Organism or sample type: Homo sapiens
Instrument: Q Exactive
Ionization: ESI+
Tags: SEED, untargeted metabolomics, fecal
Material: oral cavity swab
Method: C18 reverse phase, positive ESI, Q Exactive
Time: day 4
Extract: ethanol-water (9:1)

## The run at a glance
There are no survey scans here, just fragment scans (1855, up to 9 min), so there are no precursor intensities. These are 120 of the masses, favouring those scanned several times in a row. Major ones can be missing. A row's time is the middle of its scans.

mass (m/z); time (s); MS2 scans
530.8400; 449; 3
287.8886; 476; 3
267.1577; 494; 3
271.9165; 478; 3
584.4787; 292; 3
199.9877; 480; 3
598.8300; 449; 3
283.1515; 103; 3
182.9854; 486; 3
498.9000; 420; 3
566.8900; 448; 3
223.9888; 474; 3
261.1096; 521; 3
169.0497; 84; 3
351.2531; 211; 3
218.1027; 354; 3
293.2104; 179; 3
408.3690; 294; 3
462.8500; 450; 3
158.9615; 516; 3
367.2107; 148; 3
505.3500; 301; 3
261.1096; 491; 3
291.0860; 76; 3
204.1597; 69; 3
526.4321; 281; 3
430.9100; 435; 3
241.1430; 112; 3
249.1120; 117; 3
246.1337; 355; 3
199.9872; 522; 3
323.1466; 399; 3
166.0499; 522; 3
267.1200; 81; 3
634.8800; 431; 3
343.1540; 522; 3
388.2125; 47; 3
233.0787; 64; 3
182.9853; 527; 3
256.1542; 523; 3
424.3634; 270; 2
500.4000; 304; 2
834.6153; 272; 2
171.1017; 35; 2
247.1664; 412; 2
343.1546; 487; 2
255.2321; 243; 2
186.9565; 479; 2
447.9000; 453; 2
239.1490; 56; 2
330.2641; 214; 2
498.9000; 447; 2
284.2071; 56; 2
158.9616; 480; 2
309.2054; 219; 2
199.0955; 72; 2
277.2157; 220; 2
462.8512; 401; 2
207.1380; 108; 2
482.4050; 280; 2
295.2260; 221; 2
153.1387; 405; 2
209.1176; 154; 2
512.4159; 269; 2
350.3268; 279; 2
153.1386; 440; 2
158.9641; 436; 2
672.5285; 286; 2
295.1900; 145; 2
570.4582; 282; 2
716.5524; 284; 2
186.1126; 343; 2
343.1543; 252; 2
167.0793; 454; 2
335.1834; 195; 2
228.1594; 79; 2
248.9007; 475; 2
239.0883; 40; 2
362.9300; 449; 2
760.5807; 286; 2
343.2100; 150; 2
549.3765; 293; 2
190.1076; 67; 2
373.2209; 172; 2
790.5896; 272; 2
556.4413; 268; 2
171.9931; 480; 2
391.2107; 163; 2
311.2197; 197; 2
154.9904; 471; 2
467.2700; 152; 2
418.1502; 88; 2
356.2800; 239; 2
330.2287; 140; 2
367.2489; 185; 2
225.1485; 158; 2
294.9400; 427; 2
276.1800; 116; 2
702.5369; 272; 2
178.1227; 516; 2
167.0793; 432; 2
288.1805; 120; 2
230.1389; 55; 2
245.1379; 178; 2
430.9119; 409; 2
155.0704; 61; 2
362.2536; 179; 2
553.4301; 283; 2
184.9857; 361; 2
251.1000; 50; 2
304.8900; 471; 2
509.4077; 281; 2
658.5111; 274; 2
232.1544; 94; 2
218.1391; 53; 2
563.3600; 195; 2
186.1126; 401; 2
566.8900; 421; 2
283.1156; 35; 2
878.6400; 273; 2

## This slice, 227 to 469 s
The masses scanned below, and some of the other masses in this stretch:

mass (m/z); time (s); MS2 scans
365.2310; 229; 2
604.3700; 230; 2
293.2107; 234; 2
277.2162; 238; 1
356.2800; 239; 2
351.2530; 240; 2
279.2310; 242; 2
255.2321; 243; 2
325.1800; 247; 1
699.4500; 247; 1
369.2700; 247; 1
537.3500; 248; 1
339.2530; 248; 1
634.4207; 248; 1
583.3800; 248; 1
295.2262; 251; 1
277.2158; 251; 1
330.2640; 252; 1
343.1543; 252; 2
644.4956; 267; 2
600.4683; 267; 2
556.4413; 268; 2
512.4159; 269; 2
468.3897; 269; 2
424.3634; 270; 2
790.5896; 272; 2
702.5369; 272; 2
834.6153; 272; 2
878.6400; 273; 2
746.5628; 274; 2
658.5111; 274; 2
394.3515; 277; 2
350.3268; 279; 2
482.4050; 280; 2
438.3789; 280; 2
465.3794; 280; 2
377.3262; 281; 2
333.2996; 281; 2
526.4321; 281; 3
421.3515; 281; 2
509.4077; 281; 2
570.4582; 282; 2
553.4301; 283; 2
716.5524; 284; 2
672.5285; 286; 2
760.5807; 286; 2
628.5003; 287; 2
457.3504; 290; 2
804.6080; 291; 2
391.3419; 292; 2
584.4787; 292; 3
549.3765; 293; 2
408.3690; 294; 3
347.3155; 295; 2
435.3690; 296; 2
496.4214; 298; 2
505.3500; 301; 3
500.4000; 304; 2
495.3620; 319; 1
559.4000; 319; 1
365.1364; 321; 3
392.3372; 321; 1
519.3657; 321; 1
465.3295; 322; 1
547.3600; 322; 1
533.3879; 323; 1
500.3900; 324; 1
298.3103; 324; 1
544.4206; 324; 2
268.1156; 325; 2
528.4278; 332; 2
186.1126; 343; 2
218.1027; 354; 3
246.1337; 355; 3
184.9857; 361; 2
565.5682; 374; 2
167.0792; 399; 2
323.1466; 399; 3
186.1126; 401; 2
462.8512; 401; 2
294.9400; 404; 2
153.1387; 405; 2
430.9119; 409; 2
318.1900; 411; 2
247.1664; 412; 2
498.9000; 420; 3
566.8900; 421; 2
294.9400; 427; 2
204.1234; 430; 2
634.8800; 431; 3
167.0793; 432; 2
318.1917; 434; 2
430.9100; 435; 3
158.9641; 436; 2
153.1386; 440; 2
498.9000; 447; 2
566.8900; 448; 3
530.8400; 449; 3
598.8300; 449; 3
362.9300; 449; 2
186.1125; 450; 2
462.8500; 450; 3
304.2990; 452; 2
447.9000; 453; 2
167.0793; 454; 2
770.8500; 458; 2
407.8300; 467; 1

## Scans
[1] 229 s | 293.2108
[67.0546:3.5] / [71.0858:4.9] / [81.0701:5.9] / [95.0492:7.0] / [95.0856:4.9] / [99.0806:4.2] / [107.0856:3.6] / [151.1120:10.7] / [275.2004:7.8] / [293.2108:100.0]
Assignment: The ion is C18H29O3+. Estimated probability 1.00.
Peak formulas, by exact mass:
- 67.0546 C5H7+
- 71.0858 C5H11+
- 81.0701 C6H9+
- 95.0492 C6H7O+
- 95.0856 C7H11+
- 99.0806 C6H11O+
- 107.0856 C8H11+
- 151.1120 C10H15O+
- 275.2004 C18H27O2+ loss of H2O
- 293.2108 C18H29O3+ (precursor)

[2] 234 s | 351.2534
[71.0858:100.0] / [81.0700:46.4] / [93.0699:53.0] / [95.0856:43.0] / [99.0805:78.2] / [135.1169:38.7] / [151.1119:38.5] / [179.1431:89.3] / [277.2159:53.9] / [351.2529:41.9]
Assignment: The ion is C21H35O4+. Estimated probability 1.00.
Peak formulas, by exact mass:
- 71.0858 C5H11+
- 81.0700 C6H9+
- 93.0699 C7H9+
- 95.0856 C7H11+
- 99.0805 C6H11O+
- 135.1169 C10H15+
- 151.1119 C10H15O+
- 179.1431 C12H19O+
- 277.2159 C18H29O2+ loss of C3H6O2
- 351.2529 C21H35O4+ (precursor)

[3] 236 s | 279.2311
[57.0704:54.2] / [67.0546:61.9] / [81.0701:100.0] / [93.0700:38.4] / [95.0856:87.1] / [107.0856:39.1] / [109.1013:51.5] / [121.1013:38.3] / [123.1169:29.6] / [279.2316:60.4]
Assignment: The ion is C18H31O2+. Estimated probability 1.00.
Peak formulas, by exact mass:
- 57.0704 C4H9+
- 67.0546 C5H7+
- 81.0701 C6H9+
- 93.0700 C7H9+
- 95.0856 C7H11+
- 107.0856 C8H11+
- 109.1013 C8H13+
- 123.1169 C9H15+
- 279.2316 C18H31O2+ (precursor)

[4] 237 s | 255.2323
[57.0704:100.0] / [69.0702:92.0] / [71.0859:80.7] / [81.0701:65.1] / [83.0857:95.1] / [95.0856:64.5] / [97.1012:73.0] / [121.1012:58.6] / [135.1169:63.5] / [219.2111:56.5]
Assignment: The ion is C16H31O2+. Estimated probability 1.00.
Peak formulas, by exact mass:
- 57.0704 C4H9+
- 69.0702 C5H9+
- 71.0859 C5H11+
- 81.0701 C6H9+
- 83.0857 C6H11+
- 95.0856 C7H11+
- 97.1012 C7H13+
- 135.1169 C10H15+
- 219.2111 C16H27+ loss of 2 H2O

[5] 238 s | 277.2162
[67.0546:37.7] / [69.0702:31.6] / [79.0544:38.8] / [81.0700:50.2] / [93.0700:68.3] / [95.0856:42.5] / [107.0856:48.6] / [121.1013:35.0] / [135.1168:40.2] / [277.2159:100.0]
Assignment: The ion is C18H29O2+. May be an in-source fragment. Estimated probability 1.00.
Peak formulas, by exact mass:
- 67.0546 C5H7+
- 69.0702 C5H9+
- 79.0544 C6H7+
- 81.0700 C6H9+
- 93.0700 C7H9+
- 95.0856 C7H11+
- 107.0856 C8H11+
- 135.1168 C10H15+
- 277.2159 C18H29O2+ (precursor)

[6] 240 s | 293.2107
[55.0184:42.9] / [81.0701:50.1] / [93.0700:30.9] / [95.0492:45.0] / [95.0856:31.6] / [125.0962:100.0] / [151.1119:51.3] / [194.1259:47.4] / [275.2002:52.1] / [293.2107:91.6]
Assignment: The ion is C18H29O3+. Estimated probability 1.00.
Peak formulas, by exact mass:
- 55.0184 C3H3O+
- 81.0701 C6H9+
- 93.0700 C7H9+
- 95.0492 C6H7O+
- 95.0856 C7H11+
- 151.1119 C10H15O+
- 275.2002 C18H27O2+ loss of H2O
- 293.2107 C18H29O3+ (precursor)

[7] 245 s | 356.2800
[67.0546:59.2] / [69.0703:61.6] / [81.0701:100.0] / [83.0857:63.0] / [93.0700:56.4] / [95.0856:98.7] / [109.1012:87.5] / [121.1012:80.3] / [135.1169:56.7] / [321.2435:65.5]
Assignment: C20H38NO4+; most likely C20H34O4 as [M+NH4]+. No structure assigned. Estimated probability 0.94.
Peak formulas, by exact mass:
- 67.0546 C5H7+
- 69.0703 C5H9+
- 81.0701 C6H9+
- 83.0857 C6H11+
- 93.0700 C7H9+
- 95.0856 C7H11+
- 109.1012 C8H13+
- 135.1169 C10H15+
- 321.2435 C20H33O3+ loss of H2O + NH3

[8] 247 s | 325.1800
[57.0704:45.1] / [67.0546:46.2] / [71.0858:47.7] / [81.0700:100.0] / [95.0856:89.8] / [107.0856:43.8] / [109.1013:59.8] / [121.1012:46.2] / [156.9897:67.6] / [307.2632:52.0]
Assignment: Reads as metal adduct ion. Estimated probability 0.69.

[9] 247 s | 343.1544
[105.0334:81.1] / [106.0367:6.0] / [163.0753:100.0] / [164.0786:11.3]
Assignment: [M+H]+ of C20H22O5; best candidate, uncertain: Di(propylene glycol) dibenzoate, CC(COCC(C)OC(=O)c1ccccc1)OC(=O)c1ccccc1. Estimated probability 0.61. Class: Benzene and substituted derivatives.
Candidates for C20H22O5 [M+H]+, with the chance of each:
- Di(propylene glycol) dibenzoate, CC(COCC(C)OC(=O)c1ccccc1)OC(=O)c1ccccc1 (0.61)
- 2-(2-benzoyloxypropoxy)propyl benzoate, CC(COC(=O)c1ccccc1)OCC(C)OC(=O)c1ccccc1 (0.11)
- 3-(3-benzoyloxypropoxy)propyl benzoate, O=C(OCCCOCCCOC(=O)c1ccccc1)c1ccccc1 (0.10)
- 2-(1-benzoyloxypropan-2-yloxy)propyl benzoate, CC(COC(=O)c1ccccc1)OC(C)COC(=O)c1ccccc1 (0.09)
- other (0.09)
Peak formulas, by exact mass:
- 105.0334 C7H5O+
- 163.0753 C10H11O2+

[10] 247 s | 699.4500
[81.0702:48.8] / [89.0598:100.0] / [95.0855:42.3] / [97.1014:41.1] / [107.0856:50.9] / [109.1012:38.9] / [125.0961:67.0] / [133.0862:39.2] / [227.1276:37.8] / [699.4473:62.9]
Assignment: Fragments with one fitting formula: 133.0862 C6H13O3+, 109.1012 C8H13+, 107.0856 C8H11+, 97.1014 C7H13+, 95.0855 C7H11+, 89.0598 C4H9O2+, 81.0702 C6H9+. Possible markers: 133.0862 (polyethylene glycol unit), 89.0598 (polyethylene glycol unit). Ranked ion formulas (unconfirmed): C38H67O9S+, score 0.24.

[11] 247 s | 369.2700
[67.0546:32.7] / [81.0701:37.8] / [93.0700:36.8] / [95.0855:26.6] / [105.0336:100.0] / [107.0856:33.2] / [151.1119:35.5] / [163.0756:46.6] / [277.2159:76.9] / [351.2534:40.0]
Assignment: Fragments with one fitting formula: 151.1119 C10H15O+, 107.0856 C8H11+, 95.0855 C7H11+, 93.0700 C7H9+, 81.0701 C6H9+, 67.0546 C5H7+.

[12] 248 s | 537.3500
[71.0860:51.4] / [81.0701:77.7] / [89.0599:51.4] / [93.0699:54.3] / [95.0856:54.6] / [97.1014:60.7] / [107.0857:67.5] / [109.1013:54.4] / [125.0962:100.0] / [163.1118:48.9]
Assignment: Fragments with one fitting formula: 109.1013 C8H13+, 107.0857 C8H11+, 97.1014 C7H13+, 95.0856 C7H11+, 93.0699 C7H9+, 89.0599 C4H9O2+, 81.0701 C6H9+, 71.0860 C5H11+. Possible markers: 89.0599 (polyethylene glycol unit).

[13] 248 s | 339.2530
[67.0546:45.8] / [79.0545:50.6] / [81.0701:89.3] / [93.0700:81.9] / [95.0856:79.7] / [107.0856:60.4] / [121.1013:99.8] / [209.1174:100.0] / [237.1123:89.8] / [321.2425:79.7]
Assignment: C20H35O4+; most likely C20H34O4 as [M+H]+. No structure assigned. Estimated probability 0.86.
Peak formulas, by exact mass:
- 67.0546 C5H7+
- 79.0545 C6H7+
- 81.0701 C6H9+
- 93.0700 C7H9+
- 95.0856 C7H11+
- 107.0856 C8H11+
- 209.1174 C12H17O3+
- 321.2425 C20H33O3+ loss of H2O

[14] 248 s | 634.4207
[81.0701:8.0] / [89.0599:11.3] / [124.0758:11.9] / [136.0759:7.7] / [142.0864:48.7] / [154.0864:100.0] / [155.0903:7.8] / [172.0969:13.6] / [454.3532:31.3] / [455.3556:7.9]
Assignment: Fragments with one fitting formula: 154.0864 C8H12NO2+, 142.0864 C7H12NO2+, 136.0759 C8H10NO+, 124.0758 C7H10NO+, 89.0599 C4H9O2+, 81.0701 C6H9+. Ranked ion formulas (unconfirmed): C36H61NO6P+, score 0.14.

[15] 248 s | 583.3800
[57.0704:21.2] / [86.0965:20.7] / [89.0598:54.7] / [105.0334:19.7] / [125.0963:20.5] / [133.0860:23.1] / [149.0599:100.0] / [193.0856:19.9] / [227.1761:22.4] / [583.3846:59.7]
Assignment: Fragments with one fitting formula: 133.0860 C6H13O3+, 89.0598 C4H9O2+, 86.0965 C5H12N+, 57.0704 C4H9+. Possible markers: 133.0860 (polyethylene glycol unit), 89.0598 (polyethylene glycol unit), 86.0965 (leucine or isoleucine immonium). Ranked ion formulas (unconfirmed): C27H55N2O11+, score 0.14.

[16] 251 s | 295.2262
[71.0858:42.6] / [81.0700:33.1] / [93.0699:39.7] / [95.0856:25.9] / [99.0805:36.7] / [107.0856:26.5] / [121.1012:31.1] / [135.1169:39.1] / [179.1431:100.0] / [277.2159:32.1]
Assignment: FA 18:3;O, C18H30O3, [M+H]+ (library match).
Peak formulas, by exact mass:
- 71.0858 C5H11+
- 81.0700 C6H9+
- 93.0699 C7H9+
- 95.0856 C7H11+
- 99.0805 C6H11O+
- 107.0856 C8H11+
- 135.1169 C10H15+
- 179.1431 C12H19O+
- 277.2159 C18H29O2+ loss of H2O

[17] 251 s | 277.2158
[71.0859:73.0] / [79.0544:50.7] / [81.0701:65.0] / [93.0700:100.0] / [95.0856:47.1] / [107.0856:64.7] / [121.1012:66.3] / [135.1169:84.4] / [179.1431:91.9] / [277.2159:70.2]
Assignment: Comes out with scan 16, and the two masses fit one molecule, C18H30O3, as [M+H]+ there and [M+H-H2O]+ here. So this ion is probably C18H29O2+.
Peak formulas, by exact mass:
- 71.0859 C5H11+
- 79.0544 C6H7+
- 81.0701 C6H9+
- 93.0700 C7H9+
- 95.0856 C7H11+
- 107.0856 C8H11+
- 135.1169 C10H15+
- 179.1431 C12H19O+ loss of C6H10O
- 277.2159 C18H29O2+ (precursor)

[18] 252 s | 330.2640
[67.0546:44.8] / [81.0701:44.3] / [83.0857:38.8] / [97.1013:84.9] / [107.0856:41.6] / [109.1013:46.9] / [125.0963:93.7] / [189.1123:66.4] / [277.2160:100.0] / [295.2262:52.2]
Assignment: C18H36NO4+; most likely C18H32O4 as [M+NH4]+. No structure assigned. Estimated probability 0.95.
Peak formulas, by exact mass:
- 67.0546 C5H7+
- 81.0701 C6H9+
- 83.0857 C6H11+
- 97.1013 C7H13+
- 107.0856 C8H11+
- 109.1013 C8H13+
- 189.1123 C9H17O4+
- 277.2160 C18H29O2+ loss of 2 H2O + NH3
- 295.2262 C18H31O3+ loss of H2O + NH3

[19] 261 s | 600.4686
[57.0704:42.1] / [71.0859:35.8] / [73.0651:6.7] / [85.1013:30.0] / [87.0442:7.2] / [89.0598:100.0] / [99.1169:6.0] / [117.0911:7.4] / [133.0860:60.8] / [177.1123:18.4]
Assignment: Neutral formula C30H62O10 ([M+NH4]+); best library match Polidocanol, SMILES CCCCCCCCCCCCOCCOCCOCCOCCOCCOCCOCCOCCOCCO. Chain isomers are possible.
Peak formulas, by exact mass:
- 57.0704 C4H9+
- 71.0859 C5H11+
- 73.0651 C4H9O+
- 85.1013 C6H13+
- 87.0442 C4H7O2+
- 89.0598 C4H9O2+
- 99.1169 C7H15+
- 117.0911 C6H13O2+
- 133.0860 C6H13O3+
- 177.1123 C8H17O4+

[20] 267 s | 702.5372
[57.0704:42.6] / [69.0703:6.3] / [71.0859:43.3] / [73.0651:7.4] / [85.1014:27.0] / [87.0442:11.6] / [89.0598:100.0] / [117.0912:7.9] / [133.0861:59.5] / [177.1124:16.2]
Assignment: C35H76NO12+; most likely C35H72O12 as [M+NH4]+. No structure assigned. Estimated probability 0.96. Class: Organooxygen compounds.
Peak formulas, by exact mass:
- 57.0704 C4H9+
- 69.0703 C5H9+
- 71.0859 C5H11+
- 73.0651 C4H9O+
- 85.1014 C6H13+
- 87.0442 C4H7O2+
- 89.0598 C4H9O2+
- 117.0912 C6H13O2+
- 133.0861 C6H13O3+
- 177.1124 C8H17O4+

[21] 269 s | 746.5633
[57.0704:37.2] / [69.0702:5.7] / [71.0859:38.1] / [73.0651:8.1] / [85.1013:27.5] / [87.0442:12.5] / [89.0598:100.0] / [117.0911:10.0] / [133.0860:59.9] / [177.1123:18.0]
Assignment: C37H80NO13+; most likely C37H76O13 as [M+NH4]+. No structure assigned. Estimated probability 0.98. Class: Organooxygen compounds.
Peak formulas, by exact mass:
- 57.0704 C4H9+
- 69.0702 C5H9+
- 71.0859 C5H11+
- 73.0651 C4H9O+
- 85.1013 C6H13+
- 87.0442 C4H7O2+
- 89.0598 C4H9O2+
- 117.0911 C6H13O2+
- 133.0860 C6H13O3+
- 177.1123 C8H17O4+

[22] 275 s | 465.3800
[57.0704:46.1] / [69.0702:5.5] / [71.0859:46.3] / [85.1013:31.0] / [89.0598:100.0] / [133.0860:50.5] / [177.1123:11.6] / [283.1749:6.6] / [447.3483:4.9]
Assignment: C25H53O7+; most likely C25H52O7 as [M+H]+. No structure assigned. Estimated probability 0.97.
Peak formulas, by exact mass:
- 57.0704 C4H9+
- 69.0702 C5H9+
- 71.0859 C5H11+
- 85.1013 C6H13+
- 283.1749 C12H27O7+

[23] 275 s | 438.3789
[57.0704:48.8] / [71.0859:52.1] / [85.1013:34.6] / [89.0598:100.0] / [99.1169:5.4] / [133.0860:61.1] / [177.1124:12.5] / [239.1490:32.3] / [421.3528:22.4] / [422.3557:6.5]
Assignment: C23H52NO6+; most likely C23H48O6 as [M+NH4]+. No structure assigned. Estimated probability 0.99.
Peak formulas, by exact mass:
- 57.0704 C4H9+
- 71.0859 C5H11+
- 85.1013 C6H13+
- 99.1169 C7H15+
- 239.1490 C10H23O6+
- 421.3528 C23H49O6+ loss of NH3

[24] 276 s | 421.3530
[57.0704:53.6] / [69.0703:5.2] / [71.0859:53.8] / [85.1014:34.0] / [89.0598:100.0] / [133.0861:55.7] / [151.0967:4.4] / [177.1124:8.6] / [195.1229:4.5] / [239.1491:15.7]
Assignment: Appears at about the same time as scan 23, and the two masses fit one molecule, C23H48O6, as [M+NH4]+ there and [M+H]+ here. The ion is then C23H49O6+.
Peak formulas, by exact mass:
- 57.0704 C4H9+
- 69.0703 C5H9+
- 71.0859 C5H11+
- 85.1014 C6H13+
- 151.0967 C6H15O4+
- 195.1229 C8H19O5+
- 239.1491 C10H23O6+

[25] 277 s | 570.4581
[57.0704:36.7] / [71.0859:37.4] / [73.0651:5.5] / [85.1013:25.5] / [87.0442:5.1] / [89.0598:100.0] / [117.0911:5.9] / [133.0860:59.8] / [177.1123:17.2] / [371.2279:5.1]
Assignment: [M+NH4]+ of C29H60O9; a weak lead is CCCCCCCCCCCCCOCCOCCOCCOCCOCCOCCOCCOCCO or something close to it. Estimated probability 0.52.
Candidates for C29H60O9 [M+NH4]+, with the chance of each:
- CCCCCCCCCCCCCOCCOCCOCCOCCOCCOCCOCCOCCO (0.41)
- CC(C)CCCCCCCCCCOCCOCCOCCOCCOCCOCCOCCOCCO (0.10)
- other (0.49)
Peak formulas, by exact mass:
- 57.0704 C4H9+
- 71.0859 C5H11+
- 73.0651 C4H9O+
- 85.1013 C6H13+
- 87.0442 C4H7O2+
- 89.0598 C4H9O2+
- 117.0911 C6H13O2+
- 133.0860 C6H13O3+
- 177.1123 C8H17O4+
- 371.2279 C16H35O9+

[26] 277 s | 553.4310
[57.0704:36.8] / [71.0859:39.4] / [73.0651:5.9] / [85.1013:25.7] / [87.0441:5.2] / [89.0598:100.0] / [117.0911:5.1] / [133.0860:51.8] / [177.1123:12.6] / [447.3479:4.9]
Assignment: Elutes with scan 25, and the two masses fit one molecule, C29H60O9, as [M+NH4]+ there and [M+H]+ here. The ion is then C29H61O9+.
Candidates for C29H60O9 [M+H]+, with the chance of each:
- CCCCCCCCCCCCCOCCOCCOCCOCCOCCOCCOCCOCCO (0.27)
- CCCCCCC(C)CCCCCOCCOCCOCCOCCOCCOCCOCCOCCO (in silico) (0.03)
- other (0.70)
Peak formulas, by exact mass:
- 57.0704 C4H9+
- 71.0859 C5H11+
- 73.0651 C4H9O+
- 85.1013 C6H13+
- 87.0441 C4H7O2+
- 89.0598 C4H9O2+
- 117.0911 C6H13O2+
- 133.0860 C6H13O3+
- 177.1123 C8H17O4+

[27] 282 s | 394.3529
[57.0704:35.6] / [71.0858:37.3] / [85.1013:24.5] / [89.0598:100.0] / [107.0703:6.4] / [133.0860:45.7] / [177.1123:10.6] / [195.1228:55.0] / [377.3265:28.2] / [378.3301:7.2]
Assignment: C21H48NO5+; most likely C21H44O5 as [M+NH4]+. No structure assigned. Estimated probability 0.99. Class: Organooxygen compounds.
Peak formulas, by exact mass:
- 57.0704 C4H9+
- 71.0858 C5H11+
- 85.1013 C6H13+
- 107.0703 C4H11O3+
- 195.1228 C8H19O5+
- 377.3265 C21H45O5+ loss of NH3

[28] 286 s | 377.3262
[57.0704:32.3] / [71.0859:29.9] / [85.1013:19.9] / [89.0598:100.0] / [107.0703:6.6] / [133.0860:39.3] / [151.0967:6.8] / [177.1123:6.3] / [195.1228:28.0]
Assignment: Appears at about the same time as scan 27, and the two masses fit one molecule, C21H44O5, as [M+NH4]+ there and [M+H]+ here. [M+H]+ of C21H44O5; a weak lead is 2-[2-[2-(2-tridecoxyethoxy)ethoxy]ethoxy]ethanol, CCCCCCCCCCCCCOCCOCCOCCOCCO or something close to it. Estimated probability 0.58.
Peak formulas, by exact mass:
- 57.0704 C4H9+
- 71.0859 C5H11+
- 85.1013 C6H13+
- 107.0703 C4H11O3+
- 151.0967 C6H15O4+
- 195.1228 C8H19O5+

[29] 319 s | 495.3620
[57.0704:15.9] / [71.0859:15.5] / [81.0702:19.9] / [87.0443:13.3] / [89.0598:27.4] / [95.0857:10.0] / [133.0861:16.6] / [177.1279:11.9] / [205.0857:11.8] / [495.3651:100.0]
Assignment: Fragments with one fitting formula: 133.0861 C6H13O3+, 95.0857 C7H11+, 89.0598 C4H9O2+, 87.0443 C4H7O2+, 81.0702 C6H9+, 71.0859 C5H11+, 57.0704 C4H9+. Possible markers: 133.0861 (polyethylene glycol unit), 89.0598 (polyethylene glycol unit).

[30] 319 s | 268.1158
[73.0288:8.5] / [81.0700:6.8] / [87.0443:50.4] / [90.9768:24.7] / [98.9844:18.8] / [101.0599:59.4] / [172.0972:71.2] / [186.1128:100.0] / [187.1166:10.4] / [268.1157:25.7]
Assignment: C11H19NNaO5+; most likely C11H19NO5 as [M+Na]+. No structure assigned. Another ion of the same compound would help confirm this. Estimated probability 0.73.
Peak formulas, by exact mass:
- 73.0288 C3H5O2+
- 81.0700 C6H9+
- 87.0443 C4H7O2+
- 101.0599 C5H9O2+
- 172.0972 C8H14NO3+ loss of C3H5NaO2
- 186.1128 C9H16NO3+ loss of C2H3NaO2
- 268.1157 C11H19NNaO5+ (precursor)

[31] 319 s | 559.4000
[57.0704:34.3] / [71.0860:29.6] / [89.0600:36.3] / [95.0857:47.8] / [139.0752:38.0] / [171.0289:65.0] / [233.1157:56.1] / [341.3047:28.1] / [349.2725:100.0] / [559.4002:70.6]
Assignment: Fragments with one fitting formula: 95.0857 C7H11+, 89.0600 C4H9O2+, 71.0860 C5H11+, 57.0704 C4H9+. Possible markers: 89.0600 (polyethylene glycol unit).

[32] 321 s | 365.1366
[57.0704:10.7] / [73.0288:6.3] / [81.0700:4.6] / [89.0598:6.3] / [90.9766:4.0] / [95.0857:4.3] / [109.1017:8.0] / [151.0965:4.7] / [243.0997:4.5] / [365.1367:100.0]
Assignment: Best ion formula, uncertain: C20H22NaO5+. Another ion of the same compound would help confirm this. Estimated probability 0.61.
Peak formulas, by exact mass:
- 57.0704 C4H9+
- 73.0288 C3H5O2+
- 81.0700 C6H9+
- 95.0857 C7H11+
- 109.1017 C8H13+
- 151.0965 C6H15O4+
- 243.0997 C13H16NaO3+
- 365.1367 C20H22NaO5+ (precursor)

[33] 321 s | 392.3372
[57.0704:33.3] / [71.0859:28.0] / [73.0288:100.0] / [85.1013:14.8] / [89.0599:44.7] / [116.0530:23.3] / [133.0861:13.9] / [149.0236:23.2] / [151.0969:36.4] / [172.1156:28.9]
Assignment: C21H46NO5+; most likely C21H42O5 as [M+NH4]+. No structure assigned. Estimated probability 0.76.
Candidates for C21H42O5 [M+NH4]+, with the chance of each:
- CCCCCCCCCCCCCCOCCOCCOCCOC=O (in silico) (0.17)
- other (0.83)
Peak formulas, by exact mass:
- 57.0704 C4H9+
- 71.0859 C5H11+
- 73.0288 C3H5O2+
- 85.1013 C6H13+
- 151.0969 C6H15O4+

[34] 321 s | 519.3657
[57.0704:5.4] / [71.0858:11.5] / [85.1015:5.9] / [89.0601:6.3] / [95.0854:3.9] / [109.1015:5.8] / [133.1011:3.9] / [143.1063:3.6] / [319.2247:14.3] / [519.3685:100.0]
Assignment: Best ion formula, uncertain: C29H52NaO6+. Another ion of the same compound would help confirm this. Estimated probability 0.77.
Peak formulas, by exact mass:
- 57.0704 C4H9+
- 71.0858 C5H11+
- 85.1015 C6H13+
- 95.0854 C7H11+
- 109.1015 C8H13+
- 133.1011 C10H13+
- 143.1063 C8H15O2+
- 319.2247 C18H32NaO3+
- 519.3685 C29H52NaO6+ (precursor)

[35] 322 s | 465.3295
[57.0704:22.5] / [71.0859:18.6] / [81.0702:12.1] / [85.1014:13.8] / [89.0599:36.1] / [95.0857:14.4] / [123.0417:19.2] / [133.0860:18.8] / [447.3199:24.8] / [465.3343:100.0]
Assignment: Precursor loses H2O to 447.3199. Fragments with one fitting formula: 133.0860 C6H13O3+, 95.0857 C7H11+, 89.0599 C4H9O2+, 85.1014 C6H13+, 81.0702 C6H9+, 71.0859 C5H11+, 57.0704 C4H9+. Possible markers: 133.0860 (polyethylene glycol unit), 89.0599 (polyethylene glycol unit). Ranked ion formulas (unconfirmed): C24H46N2NaO5+, score 0.29.

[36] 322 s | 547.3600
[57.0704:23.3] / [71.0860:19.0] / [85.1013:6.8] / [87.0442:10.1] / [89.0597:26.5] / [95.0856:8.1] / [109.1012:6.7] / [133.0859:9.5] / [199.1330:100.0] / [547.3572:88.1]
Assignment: Fragments with one fitting formula: 109.1012 C8H13+, 95.0856 C7H11+, 89.0597 C4H9O2+, 87.0442 C4H7O2+, 85.1013 C6H13+, 71.0860 C5H11+, 57.0704 C4H9+. Possible markers: 89.0597 (polyethylene glycol unit).

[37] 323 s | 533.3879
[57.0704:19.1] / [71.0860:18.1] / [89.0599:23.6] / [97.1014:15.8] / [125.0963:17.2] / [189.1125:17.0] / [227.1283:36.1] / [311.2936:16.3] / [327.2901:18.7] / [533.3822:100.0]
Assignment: Fragments with one fitting formula: 97.1014 C7H13+, 89.0599 C4H9O2+, 71.0860 C5H11+, 57.0704 C4H9+. Possible markers: 89.0599 (polyethylene glycol unit). Ranked ion formulas (unconfirmed): C29H57O6S+, score 0.17.

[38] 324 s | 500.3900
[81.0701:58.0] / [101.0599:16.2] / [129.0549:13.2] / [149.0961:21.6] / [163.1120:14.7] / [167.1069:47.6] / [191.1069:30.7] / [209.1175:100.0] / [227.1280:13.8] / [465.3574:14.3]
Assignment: Fragments with one fitting formula: 163.1120 C11H15O+, 129.0549 C6H9O3+, 101.0599 C5H9O2+, 81.0701 C6H9+.

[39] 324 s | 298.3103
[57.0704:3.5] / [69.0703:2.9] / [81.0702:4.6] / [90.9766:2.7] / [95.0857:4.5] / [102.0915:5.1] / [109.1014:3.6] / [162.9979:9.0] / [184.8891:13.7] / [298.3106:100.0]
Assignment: Best ion formula, uncertain: C19H40NO+. Estimated probability 0.59.
Peak formulas, by exact mass:
- 57.0704 C4H9+
- 69.0703 C5H9+
- 81.0702 C6H9+
- 95.0857 C7H11+
- 102.0915 C5H12NO+
- 109.1014 C8H13+
- 298.3106 C19H40NO+ (precursor)

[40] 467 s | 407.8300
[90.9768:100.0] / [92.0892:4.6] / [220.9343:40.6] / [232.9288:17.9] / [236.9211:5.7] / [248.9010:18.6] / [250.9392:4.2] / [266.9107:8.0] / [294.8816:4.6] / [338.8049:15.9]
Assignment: Reads as inorganic or metal-containing ion. Estimated probability 0.80.

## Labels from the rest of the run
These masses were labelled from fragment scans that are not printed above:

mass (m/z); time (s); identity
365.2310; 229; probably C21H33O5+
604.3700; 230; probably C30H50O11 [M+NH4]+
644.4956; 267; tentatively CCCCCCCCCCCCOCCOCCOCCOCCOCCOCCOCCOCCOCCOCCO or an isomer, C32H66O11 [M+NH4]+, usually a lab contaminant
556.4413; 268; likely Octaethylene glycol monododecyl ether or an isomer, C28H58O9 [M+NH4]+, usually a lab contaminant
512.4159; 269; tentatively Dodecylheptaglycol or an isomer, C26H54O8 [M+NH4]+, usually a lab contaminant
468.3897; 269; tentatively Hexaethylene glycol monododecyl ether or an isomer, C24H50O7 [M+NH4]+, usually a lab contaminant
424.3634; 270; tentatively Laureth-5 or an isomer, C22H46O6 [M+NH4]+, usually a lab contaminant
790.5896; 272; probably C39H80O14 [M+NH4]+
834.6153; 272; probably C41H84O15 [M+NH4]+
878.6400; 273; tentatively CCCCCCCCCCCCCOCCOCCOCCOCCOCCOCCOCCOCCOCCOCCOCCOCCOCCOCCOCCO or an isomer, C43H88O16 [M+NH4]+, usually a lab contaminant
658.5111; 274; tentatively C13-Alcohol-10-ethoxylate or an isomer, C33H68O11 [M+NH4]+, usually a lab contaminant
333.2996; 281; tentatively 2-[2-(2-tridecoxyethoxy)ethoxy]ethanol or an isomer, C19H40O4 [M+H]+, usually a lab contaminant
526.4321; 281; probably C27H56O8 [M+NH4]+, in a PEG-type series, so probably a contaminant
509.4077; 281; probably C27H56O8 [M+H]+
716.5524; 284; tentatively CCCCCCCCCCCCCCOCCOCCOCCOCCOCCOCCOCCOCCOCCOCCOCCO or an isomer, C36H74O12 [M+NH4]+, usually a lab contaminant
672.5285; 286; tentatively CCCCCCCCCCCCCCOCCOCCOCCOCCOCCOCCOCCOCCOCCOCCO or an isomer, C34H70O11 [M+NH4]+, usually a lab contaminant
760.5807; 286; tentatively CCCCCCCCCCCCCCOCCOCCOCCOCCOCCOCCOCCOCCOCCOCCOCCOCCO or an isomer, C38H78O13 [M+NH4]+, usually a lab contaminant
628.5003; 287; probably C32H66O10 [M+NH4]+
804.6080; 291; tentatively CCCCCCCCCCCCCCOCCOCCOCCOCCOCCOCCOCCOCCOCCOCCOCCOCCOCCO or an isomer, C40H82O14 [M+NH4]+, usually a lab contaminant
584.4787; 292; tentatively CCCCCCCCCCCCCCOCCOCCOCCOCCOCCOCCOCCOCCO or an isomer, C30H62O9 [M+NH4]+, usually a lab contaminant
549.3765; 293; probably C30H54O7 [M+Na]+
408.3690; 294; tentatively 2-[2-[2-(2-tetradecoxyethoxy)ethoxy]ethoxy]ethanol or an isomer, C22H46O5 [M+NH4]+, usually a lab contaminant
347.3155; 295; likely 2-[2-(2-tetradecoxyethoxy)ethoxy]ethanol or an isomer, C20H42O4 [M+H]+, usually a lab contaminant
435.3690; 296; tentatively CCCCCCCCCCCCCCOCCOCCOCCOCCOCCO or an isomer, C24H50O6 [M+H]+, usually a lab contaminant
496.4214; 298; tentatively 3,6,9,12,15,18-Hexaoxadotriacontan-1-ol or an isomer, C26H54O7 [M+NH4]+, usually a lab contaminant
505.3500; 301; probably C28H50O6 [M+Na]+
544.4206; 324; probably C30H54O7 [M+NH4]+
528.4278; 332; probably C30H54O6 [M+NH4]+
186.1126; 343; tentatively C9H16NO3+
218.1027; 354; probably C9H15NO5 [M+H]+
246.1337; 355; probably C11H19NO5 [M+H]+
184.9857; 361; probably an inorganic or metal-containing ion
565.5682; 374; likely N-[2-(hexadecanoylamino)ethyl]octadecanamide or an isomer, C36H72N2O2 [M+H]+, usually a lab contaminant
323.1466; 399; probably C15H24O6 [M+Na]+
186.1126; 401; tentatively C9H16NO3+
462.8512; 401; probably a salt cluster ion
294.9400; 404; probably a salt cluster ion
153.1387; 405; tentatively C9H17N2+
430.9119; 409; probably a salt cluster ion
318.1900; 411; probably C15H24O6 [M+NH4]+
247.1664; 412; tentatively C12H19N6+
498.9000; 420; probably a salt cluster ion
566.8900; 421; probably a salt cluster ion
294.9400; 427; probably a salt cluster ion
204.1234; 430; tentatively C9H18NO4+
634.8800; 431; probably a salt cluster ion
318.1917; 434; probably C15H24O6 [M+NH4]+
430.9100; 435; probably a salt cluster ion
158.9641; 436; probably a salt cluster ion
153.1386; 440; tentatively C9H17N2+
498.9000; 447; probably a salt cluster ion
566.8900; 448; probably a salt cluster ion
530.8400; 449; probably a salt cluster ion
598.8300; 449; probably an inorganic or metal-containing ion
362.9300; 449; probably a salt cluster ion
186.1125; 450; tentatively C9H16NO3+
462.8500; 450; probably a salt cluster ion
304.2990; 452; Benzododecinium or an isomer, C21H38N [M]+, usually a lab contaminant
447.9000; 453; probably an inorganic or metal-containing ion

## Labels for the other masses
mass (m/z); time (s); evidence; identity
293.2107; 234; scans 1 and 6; C18H29O3+
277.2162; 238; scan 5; C18H29O2+
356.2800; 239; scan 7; probably C20H34O4 [M+NH4]+
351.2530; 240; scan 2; C21H35O4+
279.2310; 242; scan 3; C18H31O2+
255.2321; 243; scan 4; C16H31O2+
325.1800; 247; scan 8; probably a metal adduct ion
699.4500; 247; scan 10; unknown
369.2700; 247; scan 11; unknown
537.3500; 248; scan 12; unknown
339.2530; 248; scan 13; probably C20H34O4 [M+H]+
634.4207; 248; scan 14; unknown
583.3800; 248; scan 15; unknown
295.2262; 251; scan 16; putatively FA 18:3;O, C18H30O3 [M+H]+
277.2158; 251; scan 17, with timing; probably [M+H-H2O]+ of the molecule that gives 295.2262 (putatively FA 18:3;O)
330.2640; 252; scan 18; probably C18H32O4 [M+NH4]+
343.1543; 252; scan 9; tentatively Di(propylene glycol) dibenzoate, C20H22O5 [M+H]+, usually a lab contaminant
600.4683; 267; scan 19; putatively Polidocanol or an isomer, C30H62O10 [M+NH4]+, usually a lab contaminant
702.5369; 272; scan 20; probably C35H72O12 [M+NH4]+
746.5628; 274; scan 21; probably C37H76O13 [M+NH4]+
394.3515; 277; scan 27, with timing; probably [M+NH4]+ of the molecule that gives 377.3262 (C21H44O5), usually a lab contaminant
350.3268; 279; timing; probably [M+NH4]+ of the molecule that gives 333.2996 (tentatively 2-[2-(2-tridecoxyethoxy)ethoxy]ethanol or an isomer), usually a lab contaminant
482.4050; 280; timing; probably [M+NH4]+ of the molecule that gives 465.3794 (C25H52O7)
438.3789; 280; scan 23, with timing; probably [M+NH4]+ of the molecule that gives 421.3515 (C23H48O6)
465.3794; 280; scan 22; probably C25H52O7 [M+H]+
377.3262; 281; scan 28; tentatively 2-[2-[2-(2-tridecoxyethoxy)ethoxy]ethoxy]ethanol or an isomer, C21H44O5 [M+H]+, usually a lab contaminant
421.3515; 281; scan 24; probably C23H48O6 [M+H]+
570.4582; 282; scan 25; tentatively CCCCCCCCCCCCCOCCOCCOCCOCCOCCOCCOCCOCCO or an isomer, C29H60O9 [M+NH4]+, usually a lab contaminant
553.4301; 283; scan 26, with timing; probably [M+H]+ of the molecule that gives 570.4582 (tentatively CCCCCCCCCCCCCOCCOCCOCCOCCOCCOCCOCCOCCO or an isomer), usually a lab contaminant
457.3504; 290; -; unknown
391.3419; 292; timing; probably [M+H]+ of the molecule that gives 408.3690 (C22H46O5), usually a lab contaminant
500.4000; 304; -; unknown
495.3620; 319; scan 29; unknown
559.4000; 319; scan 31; unknown
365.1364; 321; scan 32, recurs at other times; tentatively C20H22NaO5+ (perhaps background, or a peak's tail)
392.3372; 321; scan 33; probably C21H42O5 [M+NH4]+
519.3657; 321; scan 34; tentatively C29H52NaO6+
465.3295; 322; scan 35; unknown
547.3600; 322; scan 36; unknown
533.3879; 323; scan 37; unknown
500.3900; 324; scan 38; unknown
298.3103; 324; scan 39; tentatively C19H40NO+
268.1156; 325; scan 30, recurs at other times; probably C11H19NO5 [M+Na]+ (perhaps background, or a peak's tail)
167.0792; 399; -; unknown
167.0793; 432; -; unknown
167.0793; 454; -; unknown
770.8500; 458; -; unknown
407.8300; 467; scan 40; probably an inorganic or metal-containing ion

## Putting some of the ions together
- At 251 s, 2 masses probably come from one molecule, putatively FA 18:3;O (C18H30O3): 295.2262 [M+H]+ and 277.2158 [M+H-H2O]+.
- At 280 s, 2 masses probably come from one molecule, C25H52O7: 465.3794 [M+H]+ and 482.4050 [M+NH4]+.
- At 281 s, 2 masses probably come from one molecule, tentatively 2-[2-[2-(2-tridecoxyethoxy)ethoxy]ethoxy]ethanol or an isomer (C21H44O5), usually a lab contaminant: 377.3262 [M+H]+ and 394.3515 [M+NH4]+.
- At 281 s, 2 masses probably come from one molecule, tentatively 2-[2-(2-tridecoxyethoxy)ethoxy]ethanol or an isomer (C19H40O4), usually a lab contaminant: 333.2996 [M+H]+ and 350.3268 [M+NH4]+.
- At 281 s, 2 masses probably come from one molecule, C23H48O6: 421.3515 [M+H]+ and 438.3789 [M+NH4]+.
- At 282 s, 2 masses probably come from one molecule, tentatively CCCCCCCCCCCCCOCCOCCOCCOCCOCCOCCOCCOCCO or an isomer (C29H60O9), usually a lab contaminant: 570.4582 [M+NH4]+ and 553.4301 [M+H]+.
- At 294 s, 2 masses probably come from one molecule, tentatively 2-[2-[2-(2-tetradecoxyethoxy)ethoxy]ethoxy]ethanol or an isomer (C22H46O5), usually a lab contaminant: 408.3690 [M+NH4]+ and 391.3419 [M+H]+.